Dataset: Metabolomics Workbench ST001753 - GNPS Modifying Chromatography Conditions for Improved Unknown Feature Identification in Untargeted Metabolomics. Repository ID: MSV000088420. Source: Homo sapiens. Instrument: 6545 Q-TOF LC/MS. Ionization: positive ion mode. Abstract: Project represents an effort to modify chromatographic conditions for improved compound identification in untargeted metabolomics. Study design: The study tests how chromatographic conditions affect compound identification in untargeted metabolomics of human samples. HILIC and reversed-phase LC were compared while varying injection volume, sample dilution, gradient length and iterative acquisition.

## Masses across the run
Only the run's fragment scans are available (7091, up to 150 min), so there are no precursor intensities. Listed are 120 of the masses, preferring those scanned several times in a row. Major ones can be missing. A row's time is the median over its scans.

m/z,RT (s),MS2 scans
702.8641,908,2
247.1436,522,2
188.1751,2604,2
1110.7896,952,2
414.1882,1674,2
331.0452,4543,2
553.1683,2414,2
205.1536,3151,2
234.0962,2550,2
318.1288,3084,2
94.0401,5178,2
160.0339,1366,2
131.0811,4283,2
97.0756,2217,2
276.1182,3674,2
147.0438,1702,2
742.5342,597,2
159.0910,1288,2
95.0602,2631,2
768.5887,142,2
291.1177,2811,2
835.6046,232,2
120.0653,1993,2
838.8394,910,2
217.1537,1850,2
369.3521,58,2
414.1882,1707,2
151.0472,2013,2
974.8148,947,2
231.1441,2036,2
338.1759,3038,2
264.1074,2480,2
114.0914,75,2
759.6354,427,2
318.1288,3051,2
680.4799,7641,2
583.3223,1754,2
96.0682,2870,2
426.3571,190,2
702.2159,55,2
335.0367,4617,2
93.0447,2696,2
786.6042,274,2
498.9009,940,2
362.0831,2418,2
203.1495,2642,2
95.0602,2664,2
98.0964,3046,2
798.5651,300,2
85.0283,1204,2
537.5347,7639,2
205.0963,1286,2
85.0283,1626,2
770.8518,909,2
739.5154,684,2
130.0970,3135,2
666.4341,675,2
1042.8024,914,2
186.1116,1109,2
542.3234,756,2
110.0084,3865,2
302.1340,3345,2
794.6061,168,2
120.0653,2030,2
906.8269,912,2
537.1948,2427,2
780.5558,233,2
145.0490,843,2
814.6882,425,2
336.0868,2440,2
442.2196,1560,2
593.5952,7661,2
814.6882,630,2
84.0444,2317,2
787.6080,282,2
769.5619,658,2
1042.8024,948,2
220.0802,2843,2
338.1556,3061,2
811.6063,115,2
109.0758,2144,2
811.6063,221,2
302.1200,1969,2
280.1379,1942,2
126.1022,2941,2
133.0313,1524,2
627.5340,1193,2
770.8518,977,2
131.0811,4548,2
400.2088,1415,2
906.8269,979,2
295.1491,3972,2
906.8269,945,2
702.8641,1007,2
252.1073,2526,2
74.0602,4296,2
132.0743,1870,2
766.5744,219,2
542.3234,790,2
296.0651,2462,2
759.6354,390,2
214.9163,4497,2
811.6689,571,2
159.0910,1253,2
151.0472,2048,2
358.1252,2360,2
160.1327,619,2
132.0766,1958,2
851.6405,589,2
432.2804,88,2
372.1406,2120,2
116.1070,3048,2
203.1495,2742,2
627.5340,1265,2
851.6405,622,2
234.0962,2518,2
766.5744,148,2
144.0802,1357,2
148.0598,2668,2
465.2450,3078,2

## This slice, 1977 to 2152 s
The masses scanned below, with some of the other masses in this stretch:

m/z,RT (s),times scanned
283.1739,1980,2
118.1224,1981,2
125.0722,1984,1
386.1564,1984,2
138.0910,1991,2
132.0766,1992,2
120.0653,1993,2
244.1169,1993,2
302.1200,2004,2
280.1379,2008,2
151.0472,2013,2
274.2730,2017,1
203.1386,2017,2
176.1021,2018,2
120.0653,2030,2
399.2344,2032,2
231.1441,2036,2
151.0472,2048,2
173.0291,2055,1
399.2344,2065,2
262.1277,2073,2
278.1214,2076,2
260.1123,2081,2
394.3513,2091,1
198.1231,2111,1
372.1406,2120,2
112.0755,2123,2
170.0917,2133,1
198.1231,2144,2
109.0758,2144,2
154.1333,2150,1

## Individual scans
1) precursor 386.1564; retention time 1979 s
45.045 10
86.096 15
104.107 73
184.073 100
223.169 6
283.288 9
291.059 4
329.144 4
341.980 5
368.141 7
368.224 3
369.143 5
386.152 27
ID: Tentatively the lipid LPC 6:1;O2 (C14H28NO9P, [M+H]+).
Peaks: 86.096 = C5H12N+ | 104.107 = C5H14NO+ | 184.073 = C5H15NO4P+

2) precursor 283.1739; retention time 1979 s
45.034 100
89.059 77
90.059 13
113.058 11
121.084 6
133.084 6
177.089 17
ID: [M+H]+ of C12H26O7: Hexaethylene glycol, OCCOCCOCCOCCOCCOCCO.
Candidates for C12H26O7 [M+H]+, with the chance of each: Hexaethylene glycol, OCCOCCOCCOCCOCCOCCO 95% | other 5%
Peaks: 45.034 = C2H5O+ | 89.059 = C4H9O2+ (loss of C8H18O5)

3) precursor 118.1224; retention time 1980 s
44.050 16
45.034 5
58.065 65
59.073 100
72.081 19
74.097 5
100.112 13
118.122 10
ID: [M+H]+ of C6H15NO, probably N,N-Diethylethanolamine, CCN(CC)CCO.
Candidates for C6H15NO [M+H]+, with the chance of each: N,N-Diethylethanolamine, CCN(CC)CCO 80% | other 20%
Peaks: 44.050 = C2H6N+ (loss of C4H10O) | 45.034 = C2H5O+ (loss of C4H11N) | 58.065 = C3H8N+ (loss of C3H8O) | 72.081 = C4H10N+ (loss of C2H6O) | 74.097 = C4H12N+ (loss of C2H4O) | 100.112 = C6H14N+ (loss of H2O) | 118.122 = C6H16NO+ precursor

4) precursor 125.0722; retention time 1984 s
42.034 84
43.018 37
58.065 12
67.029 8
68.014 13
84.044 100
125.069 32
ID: Fragments with one fitting formula: 84.044 C4H6NO+, 68.014 C3H2NO+, 67.029 C3H3N2+, 58.065 C3H8N+, 43.018 C2H3O+, 42.034 C2H4N+. Often a marker: 84.044 (glutamate or glutamine fragment); isomers are possible. Formula: undetermined. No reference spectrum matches.

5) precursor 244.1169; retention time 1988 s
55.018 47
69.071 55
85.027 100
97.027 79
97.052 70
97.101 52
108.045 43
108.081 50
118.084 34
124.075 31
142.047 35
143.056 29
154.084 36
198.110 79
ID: Likely formula C11H17NO5 ([M+H]+, ion C11H18NO5+).
Peaks: 55.018 = C3H3O+ (loss of C8H15NO4) | 85.027 = C4H5O2+ (loss of C7H13NO3) | 97.027 = C5H5O2+ (loss of C6H13NO3) | 97.101 = C7H13+ (loss of C4H5NO5) | 108.045 = C6H6NO+ (loss of C5H12O4) | 108.081 = C7H10N+ (loss of C4H8O5) | 124.075 = C7H10NO+ (loss of C4H8O4)

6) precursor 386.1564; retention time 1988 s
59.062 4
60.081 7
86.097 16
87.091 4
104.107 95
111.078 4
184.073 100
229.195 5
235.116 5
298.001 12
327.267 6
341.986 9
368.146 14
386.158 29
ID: Tentatively the lipid LPC 6:1;O2 (C14H28NO9P, [M+H]+).
Peaks: 60.081 = C3H10N+ | 86.097 = C5H12N+ | 104.107 = C5H14NO+ | 184.073 = C5H15NO4P+ | 235.116 = C10H19O6+ (loss of C4H10NO3P) | 368.146 = C14H27NO8P+ (loss of H2O) | 386.158 = C14H29NO9P+ precursor

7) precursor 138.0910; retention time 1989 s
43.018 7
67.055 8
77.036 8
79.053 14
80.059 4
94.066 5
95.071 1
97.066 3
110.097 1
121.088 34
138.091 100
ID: Likely formula C8H11NO ([M+H]+, ion C8H12NO+).
Candidates, with the chance of each: 2,4,6-Trimethylpyridine 1-oxide, Cc1cc(C)[n+]([O-])c(C)c1 as [M+H]+ 25% | 1-hydroxy-2,4,5-trimethylpyridin-1-ium, Cc1cc(C)[n+](O)cc1C as [M]+ 13% | 1-hydroxy-2,3,6-trimethylpyridin-1-ium, Cc1ccc(C)[n+](O)c1C as [M]+ 9% | 1-hydroxy-2,3,4-trimethylpyridin-1-ium, Cc1cc[n+](O)c(C)c1C as [M]+ 7% | 2,3,5-trimethyl-1-oxidopyridin-1-ium, Cc1cc(C)c(C)[n+]([O-])c1 as [M+H]+ 4% | other 42%
Peaks: 43.018 = C2H3O+ (loss of C6H9N) | 67.055 = C5H7+ (loss of C3H5NO) | 79.053 = C6H7+ (loss of C2H5NO) | 94.066 = C6H8N+ (loss of C2H4O) | 121.088 = C8H11N+• | 138.091 = C8H12NO+ precursor

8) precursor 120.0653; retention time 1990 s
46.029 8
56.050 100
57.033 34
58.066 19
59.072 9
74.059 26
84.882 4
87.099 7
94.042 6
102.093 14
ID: Likely formula C4H9NO3 ([M+H]+, ion C4H10NO3+). Class: Carboxylic acids and derivatives.
Candidates for C4H9NO3 [M+H]+, with the chance of each: threonine, CC(O)C(N)C(=O)O 30% | N-(1,1-dihydroxypropan-2-yl)formamide, CC(NC=O)C(O)O 4% | N-(1,2-dihydroxypropyl)formamide, CC(O)C(O)NC=O 3% | other 63%
Peaks: 46.029 = CH4NO+ (loss of C3H6O2) | 56.050 = C3H6N+ (loss of CH2O2 + H2O) | 57.033 = C3H5O+ (loss of CH5NO2) | 58.066 = C3H8N+ (loss of CH2O3)

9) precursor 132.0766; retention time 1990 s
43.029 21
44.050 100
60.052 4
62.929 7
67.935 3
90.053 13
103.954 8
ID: [M+H]+ of C4H9N3O2; best candidate, uncertain: Creatine, CN(CC(=O)O)C(=N)N.
Candidates for C4H9N3O2 [M+H]+, with the chance of each: Creatine, CN(CC(=O)O)C(=N)N 60% | 2-carbamimidamidopropanoic acid, CC(NC(=N)N)C(=O)O 4% | other 36%
Peaks: 44.050 = C2H6N+ (loss of C2H4N2O2)

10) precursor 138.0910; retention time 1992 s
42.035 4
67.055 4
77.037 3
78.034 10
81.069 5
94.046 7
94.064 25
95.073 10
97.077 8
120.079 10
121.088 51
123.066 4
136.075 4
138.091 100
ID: Likely formula C8H11NO ([M+H]+, ion C8H12NO+).
Candidates for C8H12NO [M]+, with the chance of each: 1-hydroxy-3,4,5-trimethylpyridin-1-ium, Cc1c[n+](O)cc(C)c1C 9% | 1-hydroxy-2,4,5-trimethylpyridin-1-ium, Cc1cc(C)[n+](O)cc1C 6% | 1-hydroxy-2,4,6-trimethylpyridin-1-ium, Cc1cc(C)[n+](O)c(C)c1 6% | 1-hydroxy-2,3,4-trimethylpyridin-1-ium, Cc1cc[n+](O)c(C)c1C 5% | other 74%
Peaks: 42.035 = C2H4N+ (loss of C6H8O) | 67.055 = C5H7+ (loss of C3H5NO) | 78.034 = C5H4N+ (loss of C3H8O) | 81.069 = C6H9+ (loss of C2H3NO) | 94.064 = C6H8N+ (loss of C2H4O) | 121.088 = C8H11N+• | 138.091 = C8H12NO+ precursor

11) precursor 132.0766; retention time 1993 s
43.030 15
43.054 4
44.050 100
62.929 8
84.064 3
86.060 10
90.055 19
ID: Likely Creatine, CN(CC(=O)O)C(=N)N or a close isomer (C4H9N3O2, [M+H]+).
Candidates for C4H9N3O2 [M+H]+, with the chance of each: Creatine, CN(CC(=O)O)C(=N)N 45% | other 55%
Peaks: 44.050 = C2H6N+ (loss of C2H4N2O2) | 90.055 = C3H8NO2+ (loss of CH2N2)

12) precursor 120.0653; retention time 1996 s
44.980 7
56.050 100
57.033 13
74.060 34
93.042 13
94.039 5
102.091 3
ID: Likely formula C4H9NO3 ([M+H]+, ion C4H10NO3+). Class: Carboxylic acids and derivatives.
Candidates for C4H9NO3 [M+H]+, with the chance of each: threonine, CC(O)C(N)C(=O)O 30% | N-(1,1-dihydroxypropan-2-yl)formamide, CC(NC=O)C(O)O 4% | N-(1,2-dihydroxypropyl)formamide, CC(O)C(O)NC=O 3% | other 63%
Peaks: 56.050 = C3H6N+ (loss of CH2O2 + H2O) | 57.033 = C3H5O+ (loss of CH5NO2) | 74.060 = C3H8NO+ (loss of CH2O2)

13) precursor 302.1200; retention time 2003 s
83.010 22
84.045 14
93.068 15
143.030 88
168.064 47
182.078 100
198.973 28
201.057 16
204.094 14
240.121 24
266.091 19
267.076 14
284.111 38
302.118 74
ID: Likely formula C11H21NO7 ([M+Na]+, ion C11H21NNaO7+).
Peaks: 83.010 = C2H4NaO2+ | 84.045 = C4H6NO+ | 143.030 = C4H8NaO4+ (loss of C7H13NO3) | 168.064 = C6H11NNaO3+ (loss of C5H10O4) | 182.078 = C7H13NNaO3+ (loss of C4H8O4) | 240.121 = C10H19NNaO4+ (loss of CH2O3) | 284.111 = C11H19NNaO6+ (loss of H2O) | 302.118 = C11H21NNaO7+ precursor

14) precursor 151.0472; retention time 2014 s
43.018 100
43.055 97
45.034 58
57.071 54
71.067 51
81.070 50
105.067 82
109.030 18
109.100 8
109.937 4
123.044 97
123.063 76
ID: Fragments with one fitting formula: 45.034 C2H5O+, 43.055 C3H7+, 43.018 C2H3O+. Formula: undetermined. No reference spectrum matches.

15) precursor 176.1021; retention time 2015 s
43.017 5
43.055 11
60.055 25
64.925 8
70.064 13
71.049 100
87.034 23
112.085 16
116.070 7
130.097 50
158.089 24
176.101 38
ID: Likely formula C6H13N3O3 ([M+H]+, ion C6H14N3O3+).
Candidates for C6H13N3O3 [M+H]+, with the chance of each: 5-Guanidino-2-hydroxypentanoic acid, N=C(N)NCCCC(O)C(=O)O 48% | other 52%
Peaks: 43.017 = C2H3O+ (loss of C4H11N3O2) | 43.055 = C3H7+ (loss of C3H7N3O3) | 70.064 = C4H8N+ (loss of C2H6N2O3) | 71.049 = C4H7O+ (loss of C2H7N3O2) | 116.070 = C5H10NO2+ (loss of CH4N2O) | 130.097 = C5H12N3O+ (loss of CH2O2)

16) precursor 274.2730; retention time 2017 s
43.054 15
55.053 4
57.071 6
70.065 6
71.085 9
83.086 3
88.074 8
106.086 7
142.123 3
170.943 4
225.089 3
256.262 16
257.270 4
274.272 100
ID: Likely Lauryldiethanolamine, CCCCCCCCCCCCN(CCO)CCO or a close isomer (C16H35NO2, [M+H]+).
Peaks: 43.054 = C3H7+ | 55.053 = C4H7+ | 70.065 = C4H8N+ | 71.085 = C5H11+ | 83.086 = C6H11+ | 106.086 = C4H12NO2+ (loss of C12H24) | 142.123 = C8H16NO+ | 256.262 = C16H34NO+ (loss of H2O) | 274.272 = C16H36NO2+ precursor

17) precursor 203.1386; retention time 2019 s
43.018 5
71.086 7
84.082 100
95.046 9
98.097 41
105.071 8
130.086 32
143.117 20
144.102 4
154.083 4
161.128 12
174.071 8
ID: [M+H]+ of C9H18N2O3, probably N2-acetyl,N6-methyllysine, CNCCCCC(NC(C)=O)C(=O)O. Class: Carboxylic acids and derivatives.
Candidates for C9H18N2O3 [M+H]+, with the chance of each: N2-acetyl,N6-methyllysine, CNCCCCC(NC(C)=O)C(=O)O 73% | other 27%
Peaks: 43.018 = C2H3O+ (loss of C7H16N2O2) | 71.086 = C5H11+ (loss of C4H8N2O3) | 84.082 = C5H10N+ (loss of C4H9NO3) | 98.097 = C6H12N+ (loss of C3H7NO3) | 105.071 = C8H9+ | 130.086 = C6H12NO2+ (loss of C3H7NO) | 161.128 = C7H17N2O2+ (loss of C2H2O)

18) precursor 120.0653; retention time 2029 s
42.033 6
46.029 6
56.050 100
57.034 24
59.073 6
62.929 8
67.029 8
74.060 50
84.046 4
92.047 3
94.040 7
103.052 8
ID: Likely formula C4H9NO3 ([M+H]+, ion C4H10NO3+).
Candidates for C4H9NO3 [M+H]+, with the chance of each: threonine, CC(O)C(N)C(=O)O 30% | N-(1,1-dihydroxypropan-2-yl)formamide, CC(NC=O)C(O)O 4% | N-(1,2-dihydroxypropyl)formamide, CC(O)C(O)NC=O 3% | other 63%
Peaks: 42.033 = C2H4N+ (loss of C2H6O3) | 46.029 = CH4NO+ (loss of C3H6O2) | 56.050 = C3H6N+ (loss of CH2O2 + H2O) | 57.034 = C3H5O+ (loss of CH5NO2) | 74.060 = C3H8NO+ (loss of CH2O2)

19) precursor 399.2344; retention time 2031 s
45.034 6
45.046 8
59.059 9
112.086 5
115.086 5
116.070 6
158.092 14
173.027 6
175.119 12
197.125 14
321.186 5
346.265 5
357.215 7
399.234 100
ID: Likely formula C17H30N6O5 ([M+H]+, ion C17H31N6O5+).
Candidates, with the chance of each: CC(C)CC(NC(=O)C1CCC(=O)N1)C(=O)NC(CCCN=C(N)N)C(=O)O as [M+H]+ 44% | Pyroglutamylisoleucylarginine, CCC(C)C(NC(=O)C1CCC(=O)N1)C(=O)NC(CCCN=C(N)N)C(=O)O as [M+H]+ 5% | glutamylisoleucylarginine, CCC(C)C(NC(=O)C(N)CCC(=O)O)C(=O)NC(CCCN=C(N)N)C(=O)O as [M+H-H2O]+ 3% | other 48%
Peaks: 45.034 = C2H5O+ | 59.059 = C2H7N2+ | 112.086 = C5H10N3+ | 115.086 = C5H11N2O+ | 116.070 = C5H10NO2+ | 158.092 = C6H12N3O2+ | 175.119 = C6H15N4O2+ | 197.125 = C5H17N4O4+ | 321.186 = C11H25N6O5+ (loss of C6H6) | 357.215 = C16H29N4O5+ (loss of CH2N2) | 399.234 = C17H31N6O5+ precursor

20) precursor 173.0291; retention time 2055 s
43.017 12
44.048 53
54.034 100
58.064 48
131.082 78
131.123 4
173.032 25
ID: Formula: undetermined. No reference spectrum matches.

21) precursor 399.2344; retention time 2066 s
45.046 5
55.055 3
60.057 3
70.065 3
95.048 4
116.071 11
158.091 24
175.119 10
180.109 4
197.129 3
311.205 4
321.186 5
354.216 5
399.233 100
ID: Likely formula C17H30N6O5 ([M+H]+, ion C17H31N6O5+).
Candidates for C17H30N6O5 [M+H]+, with the chance of each: CC(C)CC(NC(=O)C1CCC(=O)N1)C(=O)NC(CCCN=C(N)N)C(=O)O 44% | Pyroglutamylisoleucylarginine, CCC(C)C(NC(=O)C1CCC(=O)N1)C(=O)NC(CCCN=C(N)N)C(=O)O 23% | other 33%
Peaks: 55.055 = C4H7+ | 70.065 = C4H8N+ | 116.071 = C5H10NO2+ | 175.119 = C6H15N4O2+ | 197.129 = C10H17N2O2+ | 311.205 = C10H27N6O5+ (loss of C7H4) | 321.186 = C11H25N6O5+ (loss of C6H6) | 399.233 = C17H31N6O5+ precursor

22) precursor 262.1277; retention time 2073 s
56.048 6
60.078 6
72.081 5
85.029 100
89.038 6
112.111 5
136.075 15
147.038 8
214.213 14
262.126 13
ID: Likely formula C11H19NO6 ([M+H]+, ion C11H20NO6+).
Peaks: 72.081 = C4H10N+ (loss of C7H10O6) | 85.029 = C4H5O2+ (loss of C7H15NO4) | 89.038 = C7H5+ | 112.111 = C7H14N+ (loss of C4H6O6) | 136.075 = C8H10NO+ | 262.126 = C11H20NO6+ precursor

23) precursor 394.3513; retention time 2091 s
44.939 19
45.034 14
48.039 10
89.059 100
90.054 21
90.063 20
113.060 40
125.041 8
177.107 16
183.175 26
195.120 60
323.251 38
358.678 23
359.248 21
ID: Tentative composition C21H48NO5+. This spectrum alone may not be enough to confirm it.
Peaks: 45.034 = C2H5O+ | 113.060 = C6H9O2+ | 183.175 = C12H23O+

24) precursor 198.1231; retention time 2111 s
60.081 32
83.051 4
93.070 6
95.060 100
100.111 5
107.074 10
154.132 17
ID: [M+H]+ of C9H15N3O2; a weak lead is Hercynine, C[N+](C)(C)C(Cc1cnc[nH]1)C(=O)[O-] or something close to it.
Candidates for C9H15N3O2 [M+H]+, with the chance of each: Hercynine, C[N+](C)(C)C(Cc1cnc[nH]1)C(=O)[O-] 40% | other 60%
Peaks: 60.081 = C3H10N+ (loss of C6H6N2O2) | 93.070 = C7H9+ (loss of C2H7N3O2) | 95.060 = C5H7N2+ (loss of C4H9NO2) | 100.111 = C6H14N+ (loss of C3H2N2O2)

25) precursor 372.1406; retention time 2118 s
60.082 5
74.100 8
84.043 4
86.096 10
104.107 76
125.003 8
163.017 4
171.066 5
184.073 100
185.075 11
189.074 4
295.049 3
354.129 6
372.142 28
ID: Likely formula C13H26NO9P ([M+H]+, ion C13H27NO9P+). Class: Glycerophospholipids.
Peaks: 60.082 = C3H10N+ | 86.096 = C5H12N+ | 104.107 = C5H14NO+ | 171.066 = C8H11O4+ | 184.073 = C5H15NO4P+ (loss of C8H12O5) | 354.129 = C13H25NO8P+ (loss of H2O) | 372.142 = C13H27NO9P+ precursor

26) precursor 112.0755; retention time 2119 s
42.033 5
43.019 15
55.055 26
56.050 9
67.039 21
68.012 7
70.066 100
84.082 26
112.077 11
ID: Composition C6H10NO+; not identified further.
Peaks: 42.033 = C2H4N+ (loss of C4H6O) | 43.019 = C2H3O+ (loss of C4H7N) | 55.055 = C4H7+ (loss of C2H3NO) | 56.050 = C3H6N+ (loss of C3H4O) | 68.012 = C3H2NO+ (loss of C3H8) | 70.066 = C4H8N+ (loss of C2H2O) | 84.082 = C5H10N+ (loss of CO)

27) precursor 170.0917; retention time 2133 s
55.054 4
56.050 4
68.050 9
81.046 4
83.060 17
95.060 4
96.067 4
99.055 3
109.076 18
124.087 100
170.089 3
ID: 1-Methyl-L-histidine, Cn1cnc(CC(N)C(=O)O)c1 or a close isomer (C7H11N3O2, [M+H]+).
Candidates for C7H11N3O2 [M+H]+, with the chance of each: 1-Methyl-L-histidine, Cn1cnc(CC(N)C(=O)O)c1 44% | other 56%
Peaks: 55.054 = C4H7+ (loss of C3H5N3O2) | 56.050 = C3H6N+ (loss of C4H6N2O2) | 68.050 = C4H6N+ (loss of C3H6N2O2) | 83.060 = C4H7N2+ (loss of C3H5NO2) | 109.076 = C6H9N2+ (loss of CH3NO2) | 124.087 = C6H10N3+ (loss of CH2O2)

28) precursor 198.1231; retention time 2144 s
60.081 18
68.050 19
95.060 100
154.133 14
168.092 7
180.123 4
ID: Likely formula C9H15N3O2 ([M+H]+, ion C9H16N3O2+).
Candidates for C9H15N3O2 [M+H]+, with the chance of each: Hercynine, C[N+](C)(C)C(Cc1cnc[nH]1)C(=O)[O-] 54% | other 46%
Peaks: 60.081 = C3H10N+ (loss of C6H6N2O2) | 68.050 = C4H6N+ (loss of C5H10N2O2) | 95.060 = C5H7N2+ (loss of C4H9NO2) | 154.133 = C8H16N3+ (loss of CO2)

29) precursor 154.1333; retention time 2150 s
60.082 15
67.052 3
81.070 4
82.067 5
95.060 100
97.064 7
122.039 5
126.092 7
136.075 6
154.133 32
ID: Composition C8H16N3+; not identified further.
Candidates for C8H16N3 [M]+, with the chance of each: 2-(1H-imidazol-5-yl)ethyl-trimethylazanium, C[N+](C)(C)CCc1cnc[nH]1 48% | other 52%
Peaks: 81.070 = C6H9+ (loss of C2H7N3) | 95.060 = C5H7N2+ (loss of C3H9N) | 154.133 = C8H16N3+ precursor

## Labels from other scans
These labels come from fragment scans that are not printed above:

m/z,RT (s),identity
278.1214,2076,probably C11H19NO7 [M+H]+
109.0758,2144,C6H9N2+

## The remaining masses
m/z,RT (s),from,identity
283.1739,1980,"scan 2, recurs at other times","Hexaethylene glycol, C12H26O7 [M+H]+, usually a lab contaminant (perhaps background, or a peak's tail)"
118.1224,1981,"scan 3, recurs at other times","likely N,N-Diethylethanolamine, C6H15NO [M+H]+, usually a lab contaminant (perhaps background, or a peak's tail)"
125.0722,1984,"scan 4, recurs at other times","unknown (perhaps background, or a peak's tail)"
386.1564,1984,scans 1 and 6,"tentatively LPC 6:1;O2, C14H28NO9P [M+H]+"
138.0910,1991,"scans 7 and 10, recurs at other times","probably C8H11NO [M+H]+ (perhaps background, or a peak's tail)"
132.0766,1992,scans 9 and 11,"likely Creatine or an isomer, C4H9N3O2 [M+H]+"
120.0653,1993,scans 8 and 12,probably C4H9NO3 [M+H]+
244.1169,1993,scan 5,probably C11H17NO5 [M+H]+
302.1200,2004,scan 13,probably C11H21NO7 [M+Na]+
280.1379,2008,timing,probably [M+H]+ of the molecule that gives 302.1200 (C11H21NO7)
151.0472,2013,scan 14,unknown
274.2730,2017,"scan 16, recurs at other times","likely Lauryldiethanolamine or an isomer, C16H35NO2 [M+H]+, usually a lab contaminant (perhaps background, or a peak's tail)"
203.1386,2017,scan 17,"likely N2-acetyl,N6-methyllysine, C9H18N2O3 [M+H]+"
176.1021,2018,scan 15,probably C6H13N3O3 [M+H]+
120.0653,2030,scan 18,probably C4H9NO3 [M+H]+
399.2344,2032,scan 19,probably C17H30N6O5 [M+H]+
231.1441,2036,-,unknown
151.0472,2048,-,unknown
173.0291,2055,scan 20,unknown
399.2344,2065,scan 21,probably C17H30N6O5 [M+H]+
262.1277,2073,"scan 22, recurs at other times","probably C11H19NO6 [M+H]+ (perhaps background, or a peak's tail)"
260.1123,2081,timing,probably [M+H-H2O]+ of the molecule that gives 278.1214 (C11H19NO7)
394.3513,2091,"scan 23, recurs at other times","tentatively C21H48NO5+ (perhaps background, or a peak's tail)"
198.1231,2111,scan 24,"tentatively Hercynine or an isomer, C9H15N3O2 [M+H]+"
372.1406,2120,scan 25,probably C13H26NO9P [M+H]+
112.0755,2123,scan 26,C6H10NO+
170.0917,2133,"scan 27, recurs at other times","1-Methyl-L-histidine or an isomer, C7H11N3O2 [M+H]+ (perhaps background, or a peak's tail)"
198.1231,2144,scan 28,probably C9H15N3O2 [M+H]+
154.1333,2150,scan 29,C8H16N3+

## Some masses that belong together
- At 2004 s, 2 masses probably come from one molecule, C11H21NO7: 302.1200 [M+Na]+ and 280.1379 [M+H]+.
- At 2076 s, 2 masses probably come from one molecule, C11H19NO7: 278.1214 [M+H]+ and 260.1123 [M+H-H2O]+.